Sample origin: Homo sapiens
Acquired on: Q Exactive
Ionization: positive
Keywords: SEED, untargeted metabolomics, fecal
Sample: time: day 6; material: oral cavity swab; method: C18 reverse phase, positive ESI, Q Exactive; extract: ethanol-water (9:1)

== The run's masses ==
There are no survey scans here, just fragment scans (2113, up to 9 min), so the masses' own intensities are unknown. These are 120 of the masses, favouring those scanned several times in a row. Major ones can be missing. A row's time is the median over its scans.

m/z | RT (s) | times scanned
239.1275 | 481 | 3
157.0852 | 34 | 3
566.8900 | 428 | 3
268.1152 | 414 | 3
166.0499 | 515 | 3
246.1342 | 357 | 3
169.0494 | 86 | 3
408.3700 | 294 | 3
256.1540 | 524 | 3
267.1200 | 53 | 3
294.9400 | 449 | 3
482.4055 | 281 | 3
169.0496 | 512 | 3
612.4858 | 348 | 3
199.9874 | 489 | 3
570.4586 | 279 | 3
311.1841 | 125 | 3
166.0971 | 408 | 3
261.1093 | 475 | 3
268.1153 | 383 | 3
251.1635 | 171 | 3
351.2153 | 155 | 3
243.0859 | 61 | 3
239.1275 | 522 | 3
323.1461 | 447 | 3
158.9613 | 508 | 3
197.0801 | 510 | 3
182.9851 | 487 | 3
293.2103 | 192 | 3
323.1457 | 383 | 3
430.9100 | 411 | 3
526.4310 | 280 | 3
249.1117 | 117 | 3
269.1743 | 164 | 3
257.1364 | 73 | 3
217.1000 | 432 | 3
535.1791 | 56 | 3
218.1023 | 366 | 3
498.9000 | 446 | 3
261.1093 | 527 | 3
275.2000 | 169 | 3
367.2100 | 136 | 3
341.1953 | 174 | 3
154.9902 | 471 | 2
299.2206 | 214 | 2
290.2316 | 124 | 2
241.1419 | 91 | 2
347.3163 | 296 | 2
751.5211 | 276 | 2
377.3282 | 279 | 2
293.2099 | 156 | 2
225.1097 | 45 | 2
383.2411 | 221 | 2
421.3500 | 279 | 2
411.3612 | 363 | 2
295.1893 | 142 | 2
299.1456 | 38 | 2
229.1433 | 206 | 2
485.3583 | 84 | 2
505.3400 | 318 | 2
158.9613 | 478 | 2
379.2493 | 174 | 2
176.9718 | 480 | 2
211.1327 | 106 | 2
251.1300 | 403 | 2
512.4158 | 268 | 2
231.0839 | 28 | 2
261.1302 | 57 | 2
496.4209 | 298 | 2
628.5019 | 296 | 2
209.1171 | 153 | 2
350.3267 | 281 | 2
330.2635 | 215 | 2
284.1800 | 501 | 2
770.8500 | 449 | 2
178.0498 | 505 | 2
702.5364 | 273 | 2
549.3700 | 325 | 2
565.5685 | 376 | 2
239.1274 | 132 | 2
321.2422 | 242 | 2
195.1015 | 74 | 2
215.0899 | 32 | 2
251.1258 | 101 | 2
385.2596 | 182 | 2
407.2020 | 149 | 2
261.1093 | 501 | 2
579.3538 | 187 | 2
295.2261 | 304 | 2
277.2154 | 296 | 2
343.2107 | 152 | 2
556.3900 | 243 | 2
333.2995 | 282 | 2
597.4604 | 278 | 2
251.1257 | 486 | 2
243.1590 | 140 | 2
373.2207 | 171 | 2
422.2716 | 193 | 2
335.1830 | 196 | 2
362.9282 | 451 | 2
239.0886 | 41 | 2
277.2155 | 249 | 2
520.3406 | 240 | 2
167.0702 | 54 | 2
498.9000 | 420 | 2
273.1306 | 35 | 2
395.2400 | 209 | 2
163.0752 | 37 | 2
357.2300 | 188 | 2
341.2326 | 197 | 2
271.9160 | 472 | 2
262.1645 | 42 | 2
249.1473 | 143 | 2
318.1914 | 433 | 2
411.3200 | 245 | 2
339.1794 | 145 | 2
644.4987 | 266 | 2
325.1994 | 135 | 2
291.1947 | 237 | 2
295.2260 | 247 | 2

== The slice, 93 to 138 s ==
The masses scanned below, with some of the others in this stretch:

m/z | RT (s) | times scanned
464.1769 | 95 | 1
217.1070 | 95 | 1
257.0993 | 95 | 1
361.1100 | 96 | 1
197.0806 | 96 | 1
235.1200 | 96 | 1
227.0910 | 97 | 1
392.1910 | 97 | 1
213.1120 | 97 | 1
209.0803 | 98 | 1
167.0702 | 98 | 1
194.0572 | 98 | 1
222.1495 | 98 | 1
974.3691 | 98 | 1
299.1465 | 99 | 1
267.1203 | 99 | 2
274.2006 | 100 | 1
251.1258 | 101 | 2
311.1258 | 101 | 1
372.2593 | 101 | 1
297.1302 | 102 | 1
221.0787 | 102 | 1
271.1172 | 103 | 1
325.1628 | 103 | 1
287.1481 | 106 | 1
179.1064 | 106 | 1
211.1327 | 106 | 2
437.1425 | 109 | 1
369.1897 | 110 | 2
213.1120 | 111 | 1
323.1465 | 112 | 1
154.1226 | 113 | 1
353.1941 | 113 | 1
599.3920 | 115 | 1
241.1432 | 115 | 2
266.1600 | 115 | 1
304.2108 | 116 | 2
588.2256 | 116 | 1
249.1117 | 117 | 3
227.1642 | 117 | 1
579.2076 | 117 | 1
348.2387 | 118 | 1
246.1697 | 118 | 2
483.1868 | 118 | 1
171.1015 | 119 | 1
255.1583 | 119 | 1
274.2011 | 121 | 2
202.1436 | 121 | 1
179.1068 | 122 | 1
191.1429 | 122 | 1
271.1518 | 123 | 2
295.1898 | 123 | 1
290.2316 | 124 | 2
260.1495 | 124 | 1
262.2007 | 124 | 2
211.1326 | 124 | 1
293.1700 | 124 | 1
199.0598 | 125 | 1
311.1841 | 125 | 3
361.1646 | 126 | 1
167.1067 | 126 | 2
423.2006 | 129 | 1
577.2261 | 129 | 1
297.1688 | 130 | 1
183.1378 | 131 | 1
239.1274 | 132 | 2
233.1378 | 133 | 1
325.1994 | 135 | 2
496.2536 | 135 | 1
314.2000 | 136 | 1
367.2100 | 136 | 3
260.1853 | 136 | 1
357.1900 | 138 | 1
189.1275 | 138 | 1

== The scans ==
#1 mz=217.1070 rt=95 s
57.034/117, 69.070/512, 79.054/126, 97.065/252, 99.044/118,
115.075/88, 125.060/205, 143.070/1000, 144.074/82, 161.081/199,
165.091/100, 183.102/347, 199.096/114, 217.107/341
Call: Likely formula C10H16O5 ([M+H]+, ion C10H17O5+). Confidence 0.75.
Peak assignments: 217.107 = C10H17O5+ (precursor) | 199.096 = C10H15O4+ (H2O lost) | 161.081 = C7H13O4+ (C3H4O lost) | 143.070 = C7H11O3+ (C3H6O2 lost) | 125.060 = C7H9O2+ (C3H8O3 lost) | 115.075 = C6H11O2+ (C4H6O3 lost) | 99.044 = C5H7O2+ (C5H10O3 lost) | 97.065 = C6H9O+ (C4H8O4 lost) | 79.054 = C6H7+ (C4H10O5 lost) | 69.070 = C5H9+ (C5H8O5 lost) | 57.034 = C3H5O+ (C7H12O4 lost)

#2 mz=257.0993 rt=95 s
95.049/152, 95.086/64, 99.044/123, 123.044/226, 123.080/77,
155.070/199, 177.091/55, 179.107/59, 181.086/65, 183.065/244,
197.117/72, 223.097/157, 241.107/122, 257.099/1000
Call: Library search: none. Formula: undetermined. Fragments with one fitting formula: 95.086 C7H11+.

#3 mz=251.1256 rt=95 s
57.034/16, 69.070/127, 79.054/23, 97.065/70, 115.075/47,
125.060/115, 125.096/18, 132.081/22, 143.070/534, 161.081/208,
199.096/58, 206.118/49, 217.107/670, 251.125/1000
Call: Tentative composition C12H20NaO4+. Confidence 0.59.
Peak assignments: 251.125 = C12H20NaO4+ (precursor) | 199.096 = C10H15O4+ (C2H5Na lost) | 161.081 = C7H13O4+ (C5H7Na lost) | 143.070 = C7H11O3+ (C5H9NaO lost) | 125.060 = C7H9O2+ (C5H11NaO2 lost) | 115.075 = C6H11O2+ (C6H9NaO2 lost) | 97.065 = C6H9O+ (C6H11NaO3 lost) | 69.070 = C5H9+ (C7H11NaO4 lost)

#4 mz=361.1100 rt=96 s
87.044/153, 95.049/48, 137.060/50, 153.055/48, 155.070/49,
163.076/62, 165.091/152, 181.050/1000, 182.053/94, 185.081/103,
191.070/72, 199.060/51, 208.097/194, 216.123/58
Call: Tentative composition C15H21O10+. This ion alone may not settle the call. Confidence 0.85.
Peak assignments: 199.060 = C9H11O5+ (C6H10O5 lost) | 191.070 = C11H11O3+ (C4H10O7 lost) | 185.081 = C9H13O4+ (C6H8O6 lost) | 181.050 = C9H9O4+ (C6H12O6 lost) | 165.091 = C10H13O2+ (C5H8O8 lost) | 163.076 = C10H11O2+ (C5H10O8 lost) | 155.070 = C8H11O3+ | 153.055 = C8H9O3+ | 137.060 = C8H9O2+ | 95.049 = C6H7O+ | 87.044 = C4H7O2+

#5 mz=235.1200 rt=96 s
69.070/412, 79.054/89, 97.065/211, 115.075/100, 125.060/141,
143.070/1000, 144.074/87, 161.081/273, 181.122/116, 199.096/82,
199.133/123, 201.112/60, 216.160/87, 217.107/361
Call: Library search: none. Formula: undetermined. Fragments with one fitting formula: 79.054 C6H7+, 69.070 C5H9+.

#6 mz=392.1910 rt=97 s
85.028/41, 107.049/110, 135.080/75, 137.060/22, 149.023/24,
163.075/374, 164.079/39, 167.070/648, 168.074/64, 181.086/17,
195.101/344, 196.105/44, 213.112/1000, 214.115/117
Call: Tentatively Dihydrosyringin, COc1cc(CCCO)cc(OC)c1OC1OC(CO)C(O)C(O)C1O or a related isomer (C17H26O9, [M+NH4]+). Confidence 0.62. Class: Organooxygen compounds.
Peak assignments: 213.112 = C11H17O4+ (C6H13NO5 lost) | 195.101 = C11H15O3+ (C6H15NO6 lost) | 167.070 = C9H11O3+ | 163.075 = C10H11O2+ | 107.049 = C7H7O+ | 85.028 = C4H5O2+

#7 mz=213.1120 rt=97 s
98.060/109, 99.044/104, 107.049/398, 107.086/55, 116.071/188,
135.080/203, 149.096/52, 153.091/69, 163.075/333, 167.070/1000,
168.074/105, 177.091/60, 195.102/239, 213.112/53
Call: Ion formula C11H17O4+; adduct and structure open. Confidence 1.00. Class: Phenols.
Peak assignments: 213.112 = C11H17O4+ (precursor) | 195.102 = C11H15O3+ (H2O lost) | 177.091 = C11H13O2+ (2 H2O lost) | 167.070 = C9H11O3+ (C2H6O lost) | 163.075 = C10H11O2+ | 153.091 = C9H13O2+ (C2H4O2 lost) | 107.086 = C8H11+ (C3H6O4 lost) | 107.049 = C7H7O+ (C4H10O3 lost) | 99.044 = C5H7O2+ (C6H10O2 lost)

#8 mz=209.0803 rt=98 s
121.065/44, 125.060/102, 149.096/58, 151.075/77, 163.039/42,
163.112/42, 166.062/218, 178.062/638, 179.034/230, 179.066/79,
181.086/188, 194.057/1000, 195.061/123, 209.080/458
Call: Tentative composition C11H13O4+. Confidence 0.88.
Peak assignments: 209.080 = C11H13O4+ (precursor) | 194.057 = C10H10O4+• | 181.086 = C10H13O3+ (CO lost) | 179.034 = C9H7O4+ (C2H6 lost) | 178.062 = C10H10O3+• | 166.062 = C9H10O3+• | 163.039 = C9H7O3+ (C2H6O lost) | 151.075 = C9H11O2+ (C2H2O2 lost) | 125.060 = C7H9O2+ (C4H4O2 lost) | 121.065 = C8H9O+ (C3H4O3 lost)

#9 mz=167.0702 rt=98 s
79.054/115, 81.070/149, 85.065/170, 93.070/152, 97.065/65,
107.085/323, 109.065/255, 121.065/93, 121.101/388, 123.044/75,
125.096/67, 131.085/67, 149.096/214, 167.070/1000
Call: Likely formula C9H10O3 ([M+H]+, ion C9H11O3+). Confidence 0.82.
Peak assignments: 167.070 = C9H11O3+ (precursor) | 123.044 = C7H7O2+ (C2H4O lost) | 121.065 = C8H9O+ (CH2O2 lost) | 109.065 = C7H9O+ (C2H2O2 lost) | 97.065 = C6H9O+ (C3H2O2 lost) | 93.070 = C7H9+ (C2H2O3 lost) | 85.065 = C5H9O+ (C4H2O2 lost) | 81.070 = C6H9+ (C3H2O3 lost) | 79.054 = C6H7+ (C3H4O3 lost)

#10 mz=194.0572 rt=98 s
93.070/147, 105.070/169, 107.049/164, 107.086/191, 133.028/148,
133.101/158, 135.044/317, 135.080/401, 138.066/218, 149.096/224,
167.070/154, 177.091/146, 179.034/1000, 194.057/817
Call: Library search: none. Formula: undetermined.

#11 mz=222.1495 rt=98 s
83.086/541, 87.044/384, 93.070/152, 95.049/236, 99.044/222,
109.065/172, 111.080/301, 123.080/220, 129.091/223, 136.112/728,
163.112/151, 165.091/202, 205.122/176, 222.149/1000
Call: Tentative composition C13H20NO2+. Confidence 0.65.
Peak assignments: 222.149 = C13H20NO2+ (precursor) | 205.122 = C13H17O2+ (NH3 lost) | 165.091 = C10H13O2+ (C3H7N lost) | 163.112 = C11H15O+ (C2H5NO lost) | 129.091 = C7H13O2+ (C6H7N lost) | 111.080 = C7H11O+ (C6H9NO lost) | 109.065 = C7H9O+ (C6H11NO lost) | 99.044 = C5H7O2+ (C8H13N lost) | 95.049 = C6H7O+ (C7H13NO lost) | 93.070 = C7H9+ (C6H11NO2 lost) | 87.044 = C4H7O2+ (C9H13N lost) | 83.086 = C6H11+ (C7H9NO2 lost)

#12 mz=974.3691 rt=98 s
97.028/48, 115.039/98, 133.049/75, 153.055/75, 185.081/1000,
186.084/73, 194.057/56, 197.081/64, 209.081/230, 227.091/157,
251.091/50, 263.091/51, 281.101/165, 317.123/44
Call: Tentative composition C40H64NO26+. Confidence 0.67.
Peak assignments: 317.123 = C14H21O8+ | 281.101 = C14H17O6+ | 263.091 = C14H15O5+ | 251.091 = C13H15O5+ | 227.091 = C11H15O5+ | 209.081 = C11H13O4+ | 197.081 = C10H13O4+ | 185.081 = C9H13O4+ | 153.055 = C8H9O3+ | 133.049 = C5H9O4+ | 115.039 = C5H7O3+ | 97.028 = C5H5O2+

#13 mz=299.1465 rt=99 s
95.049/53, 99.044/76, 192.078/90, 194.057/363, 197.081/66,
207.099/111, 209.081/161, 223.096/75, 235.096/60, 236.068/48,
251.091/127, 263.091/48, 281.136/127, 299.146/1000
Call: Tentative composition C13H24NaO6+. A better scan would help confirm this.

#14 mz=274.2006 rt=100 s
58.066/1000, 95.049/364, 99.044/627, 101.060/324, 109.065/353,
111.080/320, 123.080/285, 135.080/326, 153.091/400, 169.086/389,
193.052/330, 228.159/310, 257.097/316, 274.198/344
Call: Tentative composition C14H28NO4+. Confidence 0.55.
Peak assignments: 274.198 = C14H28NO4+ (precursor) | 228.159 = C12H22NO3+ (C2H6O lost) | 111.080 = C7H11O+ (C7H17NO3 lost) | 109.065 = C7H9O+ | 101.060 = C5H9O2+ (C9H19NO2 lost) | 99.044 = C5H7O2+ (C9H21NO2 lost) | 95.049 = C6H7O+ | 58.066 = C3H8N+

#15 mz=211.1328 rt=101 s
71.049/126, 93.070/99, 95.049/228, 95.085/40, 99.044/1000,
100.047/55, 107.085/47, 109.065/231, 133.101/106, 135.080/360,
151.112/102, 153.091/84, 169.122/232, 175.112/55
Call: Ion formula C12H19O3+; adduct and structure open. Confidence 1.00.
Peak assignments: 175.112 = C12H15O+ (2 H2O lost) | 169.122 = C10H17O2+ (C2H2O lost) | 153.091 = C9H13O2+ (C3H6O lost) | 151.112 = C10H15O+ (C2H4O2 lost) | 109.065 = C7H9O+ (C5H10O2 lost) | 107.085 = C8H11+ (C4H8O3 lost) | 99.044 = C5H7O2+ (C7H12O lost) | 95.085 = C7H11+ (C5H8O3 lost) | 95.049 = C6H7O+ (C6H12O2 lost) | 93.070 = C7H9+ (C5H10O3 lost) | 71.049 = C4H7O+ (C8H12O2 lost)

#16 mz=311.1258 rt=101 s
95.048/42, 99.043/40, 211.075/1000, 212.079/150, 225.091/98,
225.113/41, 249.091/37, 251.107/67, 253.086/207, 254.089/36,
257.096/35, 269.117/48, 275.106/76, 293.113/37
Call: Tentative composition C19H19O4+. A better scan would help confirm this. Confidence 0.68.
Peak assignments: 275.106 = C19H15O2+ (2 H2O lost) | 269.117 = C17H17O3+ (C2H2O lost) | 253.086 = C16H13O3+ (C3H6O lost) | 251.107 = C17H15O2+ (C2H4O2 lost) | 225.091 = C15H13O2+ (C4H6O2 lost) | 211.075 = C14H11O2+ (C5H8O2 lost)

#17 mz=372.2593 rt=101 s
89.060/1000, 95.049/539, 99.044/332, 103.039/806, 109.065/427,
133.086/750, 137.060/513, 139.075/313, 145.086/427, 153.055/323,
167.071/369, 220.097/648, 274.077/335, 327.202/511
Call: Tentative composition C16H38NO8+. A better scan would help confirm this. Confidence 0.84.
Peak assignments: 327.202 = C14H31O8+ (C2H7N lost) | 167.071 = C9H11O3+ | 153.055 = C8H9O3+ | 145.086 = C7H13O3+ | 139.075 = C8H11O2+ | 137.060 = C8H9O2+ | 109.065 = C7H9O+ | 103.039 = C4H7O3+ | 99.044 = C5H7O2+ | 95.049 = C6H7O+ | 89.060 = C4H9O2+

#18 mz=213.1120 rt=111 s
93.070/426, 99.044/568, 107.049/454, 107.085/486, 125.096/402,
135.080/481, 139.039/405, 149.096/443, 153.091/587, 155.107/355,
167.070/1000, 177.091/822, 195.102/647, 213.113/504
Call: Tentative composition C11H17O4+. Confidence 0.81.
Peak assignments: 213.113 = C11H17O4+ (precursor) | 195.102 = C11H15O3+ (H2O lost) | 177.091 = C11H13O2+ (2 H2O lost) | 167.070 = C9H11O3+ (C2H6O lost) | 155.107 = C9H15O2+ (C2H2O2 lost) | 153.091 = C9H13O2+ (C2H4O2 lost) | 139.039 = C7H7O3+ (C4H10O lost) | 107.085 = C8H11+ (C3H6O4 lost) | 107.049 = C7H7O+ (C4H10O3 lost) | 99.044 = C5H7O2+ (C6H10O2 lost) | 93.070 = C7H9+ (C4H8O4 lost)

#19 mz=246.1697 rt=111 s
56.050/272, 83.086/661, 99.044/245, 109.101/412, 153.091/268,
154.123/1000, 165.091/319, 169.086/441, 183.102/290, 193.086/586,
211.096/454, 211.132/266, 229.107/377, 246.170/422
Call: Ion formula C12H24NO4+; adduct and structure open. Confidence 0.99.
Peak assignments: 246.170 = C12H24NO4+ (precursor) | 211.132 = C12H19O3+ (H2O + NH3 lost) | 183.102 = C10H15O3+ | 169.086 = C9H13O3+ | 165.091 = C10H13O2+ | 154.123 = C9H16NO+ (C3H8O3 lost) | 153.091 = C9H13O2+ | 109.101 = C8H13+ (C4H11NO4 lost) | 99.044 = C5H7O2+ (C7H17NO2 lost) | 83.086 = C6H11+ (C6H13NO4 lost)

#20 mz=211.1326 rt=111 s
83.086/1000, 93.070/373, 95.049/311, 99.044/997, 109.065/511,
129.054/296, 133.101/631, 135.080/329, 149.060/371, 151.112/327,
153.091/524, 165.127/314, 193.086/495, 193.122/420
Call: Ion formula C12H19O3+; adduct and structure open. Confidence 1.00.
Peak assignments: 193.122 = C12H17O2+ (H2O lost) | 165.127 = C11H17O+ (CH2O2 lost) | 153.091 = C9H13O2+ (C3H6O lost) | 151.112 = C10H15O+ (C2H4O2 lost) | 149.060 = C9H9O2+ | 129.054 = C6H9O3+ (C6H10 lost) | 109.065 = C7H9O+ (C5H10O2 lost) | 99.044 = C5H7O2+ (C7H12O lost) | 95.049 = C6H7O+ (C6H12O2 lost) | 93.070 = C7H9+ (C5H10O3 lost) | 83.086 = C6H11+ (C6H8O3 lost)

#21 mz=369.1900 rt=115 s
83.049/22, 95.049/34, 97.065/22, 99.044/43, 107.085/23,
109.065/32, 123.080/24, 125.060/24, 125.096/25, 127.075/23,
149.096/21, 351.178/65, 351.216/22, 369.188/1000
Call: Formula only (level 4): ion C19H29O7+; adduct uncertain.
Peak assignments: 369.188 = C19H29O7+ (precursor) | 351.178 = C19H27O6+ (H2O lost) | 127.075 = C7H11O2+ | 125.060 = C7H9O2+ | 109.065 = C7H9O+ | 107.085 = C8H11+ | 99.044 = C5H7O2+ | 97.065 = C6H9O+ | 95.049 = C6H7O+ | 83.049 = C5H7O+

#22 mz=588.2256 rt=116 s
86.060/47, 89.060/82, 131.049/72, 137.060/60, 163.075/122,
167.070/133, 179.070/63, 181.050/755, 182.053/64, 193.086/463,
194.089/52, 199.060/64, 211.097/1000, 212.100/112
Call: Likely formula C26H34O14 ([M+NH4]+, ion C26H38NO14+). Confidence 0.96.
Peak assignments: 211.097 = C11H15O4+ | 199.060 = C9H11O5+ | 193.086 = C11H13O3+ | 181.050 = C9H9O4+ | 179.070 = C10H11O3+ | 167.070 = C9H11O3+ | 163.075 = C10H11O2+ | 137.060 = C8H9O2+ | 131.049 = C9H7O+ | 89.060 = C4H9O2+

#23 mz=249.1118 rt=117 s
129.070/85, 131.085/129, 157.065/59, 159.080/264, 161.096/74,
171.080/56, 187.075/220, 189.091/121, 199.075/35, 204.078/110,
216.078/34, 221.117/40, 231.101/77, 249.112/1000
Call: Ion formula C14H17O4+; adduct and structure open. Confidence 1.00.
Peak assignments: 249.112 = C14H17O4+ (precursor) | 231.101 = C14H15O3+ (H2O lost) | 221.117 = C13H17O3+ (CO lost) | 216.078 = C13H12O3+• | 204.078 = C12H12O3+• | 199.075 = C13H11O2+ | 189.091 = C12H13O2+ (C2H4O2 lost) | 187.075 = C12H11O2+ (C2H6O2 lost) | 171.080 = C12H11O+ (C2H6O3 lost) | 161.096 = C11H13O+ (C3H4O3 lost) | 159.080 = C11H11O+ (C3H6O3 lost) | 157.065 = C11H9O+ (C3H8O3 lost) | 131.085 = C10H11+ (C4H6O4 lost) | 129.070 = C10H9+ (C4H8O4 lost)

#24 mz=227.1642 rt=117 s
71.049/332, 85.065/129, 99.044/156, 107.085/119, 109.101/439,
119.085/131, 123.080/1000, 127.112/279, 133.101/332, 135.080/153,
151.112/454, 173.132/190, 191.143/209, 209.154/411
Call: Ion formula C13H23O3+; adduct and structure open. Confidence 1.00.
Peak assignments: 209.154 = C13H21O2+ (H2O lost) | 191.143 = C13H19O+ (2 H2O lost) | 173.132 = C13H17+ (3 H2O lost) | 151.112 = C10H15O+ (C3H8O2 lost) | 127.112 = C8H15O+ (C5H8O2 lost) | 119.085 = C9H11+ | 109.101 = C8H13+ (C5H10O3 lost) | 107.085 = C8H11+ (C5H12O3 lost) | 99.044 = C5H7O2+ (C8H16O lost) | 85.065 = C5H9O+ (C8H14O2 lost) | 71.049 = C4H7O+ (C9H16O2 lost)

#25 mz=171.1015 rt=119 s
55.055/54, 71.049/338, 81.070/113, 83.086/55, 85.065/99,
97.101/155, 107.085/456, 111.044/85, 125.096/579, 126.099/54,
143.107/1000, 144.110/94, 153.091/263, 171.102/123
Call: Ion formula C9H15O3+; adduct and structure open. Confidence 1.00.
Peak assignments: 171.102 = C9H15O3+ (precursor) | 153.091 = C9H13O2+ (H2O lost) | 143.107 = C8H15O2+ (CO lost) | 111.044 = C6H7O2+ (C3H8O lost) | 107.085 = C8H11+ (CH2O2 + H2O lost) | 97.101 = C7H13+ (C2H2O3 lost) | 85.065 = C5H9O+ (C4H6O2 lost) | 83.086 = C6H11+ (C3H4O3 lost) | 81.070 = C6H9+ (C3H6O3 lost) | 71.049 = C4H7O+ (C5H8O2 lost) | 55.055 = C4H7+ (C5H8O3 lost)

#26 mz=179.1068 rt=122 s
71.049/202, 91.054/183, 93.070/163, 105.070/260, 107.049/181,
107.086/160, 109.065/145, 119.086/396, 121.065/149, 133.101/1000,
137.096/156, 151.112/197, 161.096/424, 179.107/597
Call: Ion formula C11H15O2+; adduct and structure open. Confidence 1.00.
Peak assignments: 179.107 = C11H15O2+ (precursor) | 161.096 = C11H13O+ (H2O lost) | 151.112 = C10H15O+ (CO lost) | 137.096 = C9H13O+ (C2H2O lost) | 121.065 = C8H9O+ (C3H6O lost) | 119.086 = C9H11+ (C2H4O2 lost) | 109.065 = C7H9O+ (C4H6O lost) | 107.086 = C8H11+ (C3H4O2 lost) | 107.049 = C7H7O+ (C4H8O lost) | 105.070 = C8H9+ (C3H6O2 lost) | 93.070 = C7H9+ (C4H6O2 lost) | 91.054 = C7H7+ (C4H8O2 lost) | 71.049 = C4H7O+ (C7H8O lost)

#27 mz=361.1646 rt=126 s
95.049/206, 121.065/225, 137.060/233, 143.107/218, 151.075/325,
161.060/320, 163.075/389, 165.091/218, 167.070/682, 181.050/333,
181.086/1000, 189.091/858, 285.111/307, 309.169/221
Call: Ion formula C20H25O6+; adduct and structure open. Confidence 1.00.
Peak assignments: 285.111 = C17H17O4+ (C3H8O2 lost) | 189.091 = C12H13O2+ (C8H12O4 lost) | 181.086 = C10H13O3+ (C10H12O3 lost) | 181.050 = C9H9O4+ (C11H16O2 lost) | 167.070 = C9H11O3+ (C11H14O3 lost) | 165.091 = C10H13O2+ (C10H12O4 lost) | 163.075 = C10H11O2+ (C10H14O4 lost) | 161.060 = C10H9O2+ | 151.075 = C9H11O2+ | 143.107 = C8H15O2+ | 137.060 = C8H9O2+ | 121.065 = C8H9O+ | 95.049 = C6H7O+

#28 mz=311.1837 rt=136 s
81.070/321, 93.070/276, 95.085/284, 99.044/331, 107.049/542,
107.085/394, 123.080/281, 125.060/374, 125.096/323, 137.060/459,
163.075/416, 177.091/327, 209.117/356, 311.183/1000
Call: Tentative composition C17H27O5+. Confidence 0.63.
Peak assignments: 311.183 = C17H27O5+ (precursor) | 209.117 = C12H17O3+ (C5H10O2 lost) | 177.091 = C11H13O2+ (C6H14O3 lost) | 163.075 = C10H11O2+ (C7H16O3 lost) | 137.060 = C8H9O2+ (C9H18O3 lost) | 125.060 = C7H9O2+ (C10H18O3 lost) | 107.085 = C8H11+ | 107.049 = C7H7O+ | 99.044 = C5H7O2+ | 95.085 = C7H11+ | 93.070 = C7H9+ | 81.070 = C6H9+

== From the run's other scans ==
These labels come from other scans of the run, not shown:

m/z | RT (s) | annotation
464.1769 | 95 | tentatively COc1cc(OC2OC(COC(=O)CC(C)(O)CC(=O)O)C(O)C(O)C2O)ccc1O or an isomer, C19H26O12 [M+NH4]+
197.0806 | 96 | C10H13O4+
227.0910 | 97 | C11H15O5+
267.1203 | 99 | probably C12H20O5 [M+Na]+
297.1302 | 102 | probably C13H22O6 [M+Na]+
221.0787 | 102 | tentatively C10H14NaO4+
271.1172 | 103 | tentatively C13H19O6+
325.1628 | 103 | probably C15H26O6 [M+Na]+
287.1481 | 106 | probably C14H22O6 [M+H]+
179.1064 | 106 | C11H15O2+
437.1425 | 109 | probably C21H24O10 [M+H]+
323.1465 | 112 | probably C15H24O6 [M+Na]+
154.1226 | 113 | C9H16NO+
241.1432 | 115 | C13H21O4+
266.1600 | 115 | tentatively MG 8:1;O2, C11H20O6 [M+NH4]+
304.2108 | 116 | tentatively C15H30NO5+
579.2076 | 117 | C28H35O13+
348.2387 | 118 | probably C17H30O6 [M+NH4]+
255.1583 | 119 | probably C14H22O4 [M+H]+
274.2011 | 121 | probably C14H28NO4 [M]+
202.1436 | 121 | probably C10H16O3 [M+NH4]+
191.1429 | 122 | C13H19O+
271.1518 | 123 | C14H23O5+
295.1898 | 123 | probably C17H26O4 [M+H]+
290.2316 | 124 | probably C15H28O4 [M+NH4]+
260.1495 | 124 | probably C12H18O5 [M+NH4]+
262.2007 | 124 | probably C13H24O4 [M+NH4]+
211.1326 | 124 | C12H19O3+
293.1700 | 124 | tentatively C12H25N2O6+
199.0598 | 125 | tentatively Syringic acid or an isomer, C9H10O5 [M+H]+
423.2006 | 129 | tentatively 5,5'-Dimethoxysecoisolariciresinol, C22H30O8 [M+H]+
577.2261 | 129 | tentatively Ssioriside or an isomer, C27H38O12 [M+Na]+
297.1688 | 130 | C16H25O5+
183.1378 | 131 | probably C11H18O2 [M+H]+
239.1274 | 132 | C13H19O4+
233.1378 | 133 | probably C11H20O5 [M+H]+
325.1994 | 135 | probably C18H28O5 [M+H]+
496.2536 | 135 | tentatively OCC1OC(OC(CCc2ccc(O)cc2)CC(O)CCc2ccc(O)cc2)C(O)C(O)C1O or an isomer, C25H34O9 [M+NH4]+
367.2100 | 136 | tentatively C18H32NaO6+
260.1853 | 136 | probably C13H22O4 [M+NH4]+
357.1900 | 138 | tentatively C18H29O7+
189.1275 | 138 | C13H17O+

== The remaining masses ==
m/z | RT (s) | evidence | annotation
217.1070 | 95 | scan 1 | probably C10H16O5 [M+H]+
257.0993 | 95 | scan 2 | unlabelled
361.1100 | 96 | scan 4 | tentatively C15H21O10+
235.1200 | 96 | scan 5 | unlabelled
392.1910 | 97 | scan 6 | tentatively Dihydrosyringin or an isomer, C17H26O9 [M+NH4]+
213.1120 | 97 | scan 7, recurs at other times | C11H17O4+ (perhaps background, or a peak's tail)
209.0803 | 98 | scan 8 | tentatively C11H13O4+
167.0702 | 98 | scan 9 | probably C9H10O3 [M+H]+
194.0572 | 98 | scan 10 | unlabelled
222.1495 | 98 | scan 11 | tentatively C13H20NO2+
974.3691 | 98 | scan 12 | tentatively C40H64NO26+
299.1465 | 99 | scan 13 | tentatively C13H24NaO6+
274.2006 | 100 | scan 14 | tentatively C14H28NO4+
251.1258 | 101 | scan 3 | tentatively C12H20NaO4+
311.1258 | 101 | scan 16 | tentatively C19H19O4+
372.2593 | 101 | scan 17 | tentatively C16H38NO8+
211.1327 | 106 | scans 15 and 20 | C12H19O3+
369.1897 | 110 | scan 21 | C19H29O7+
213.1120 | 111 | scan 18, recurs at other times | tentatively C11H17O4+ (perhaps background, or a peak's tail)
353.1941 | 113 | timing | probably [M+Na]+ of the molecule that gives 348.2387 (C17H30O6)
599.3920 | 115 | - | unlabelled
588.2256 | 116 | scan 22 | probably C26H34O14 [M+NH4]+
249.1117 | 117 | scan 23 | C14H17O4+
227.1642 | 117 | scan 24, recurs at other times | C13H23O3+ (perhaps background, or a peak's tail)
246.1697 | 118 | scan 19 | C12H24NO4+
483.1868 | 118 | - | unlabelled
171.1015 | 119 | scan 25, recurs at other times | C9H15O3+ (perhaps background, or a peak's tail)
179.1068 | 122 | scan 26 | C11H15O2+
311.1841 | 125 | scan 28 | tentatively C17H27O5+
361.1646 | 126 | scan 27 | C20H25O6+
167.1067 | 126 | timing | probably [M+H-H2O]+ of the molecule that gives 202.1436 (C10H16O3)
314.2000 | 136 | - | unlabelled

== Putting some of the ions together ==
- At 118 s, 2 masses probably come from one molecule, C17H30O6: 348.2387 [M+NH4]+ and 353.1941 [M+Na]+.
- At 121 s, 2 masses probably come from one molecule, C10H16O3: 202.1436 [M+NH4]+ and 167.1067 [M+H-H2O]+.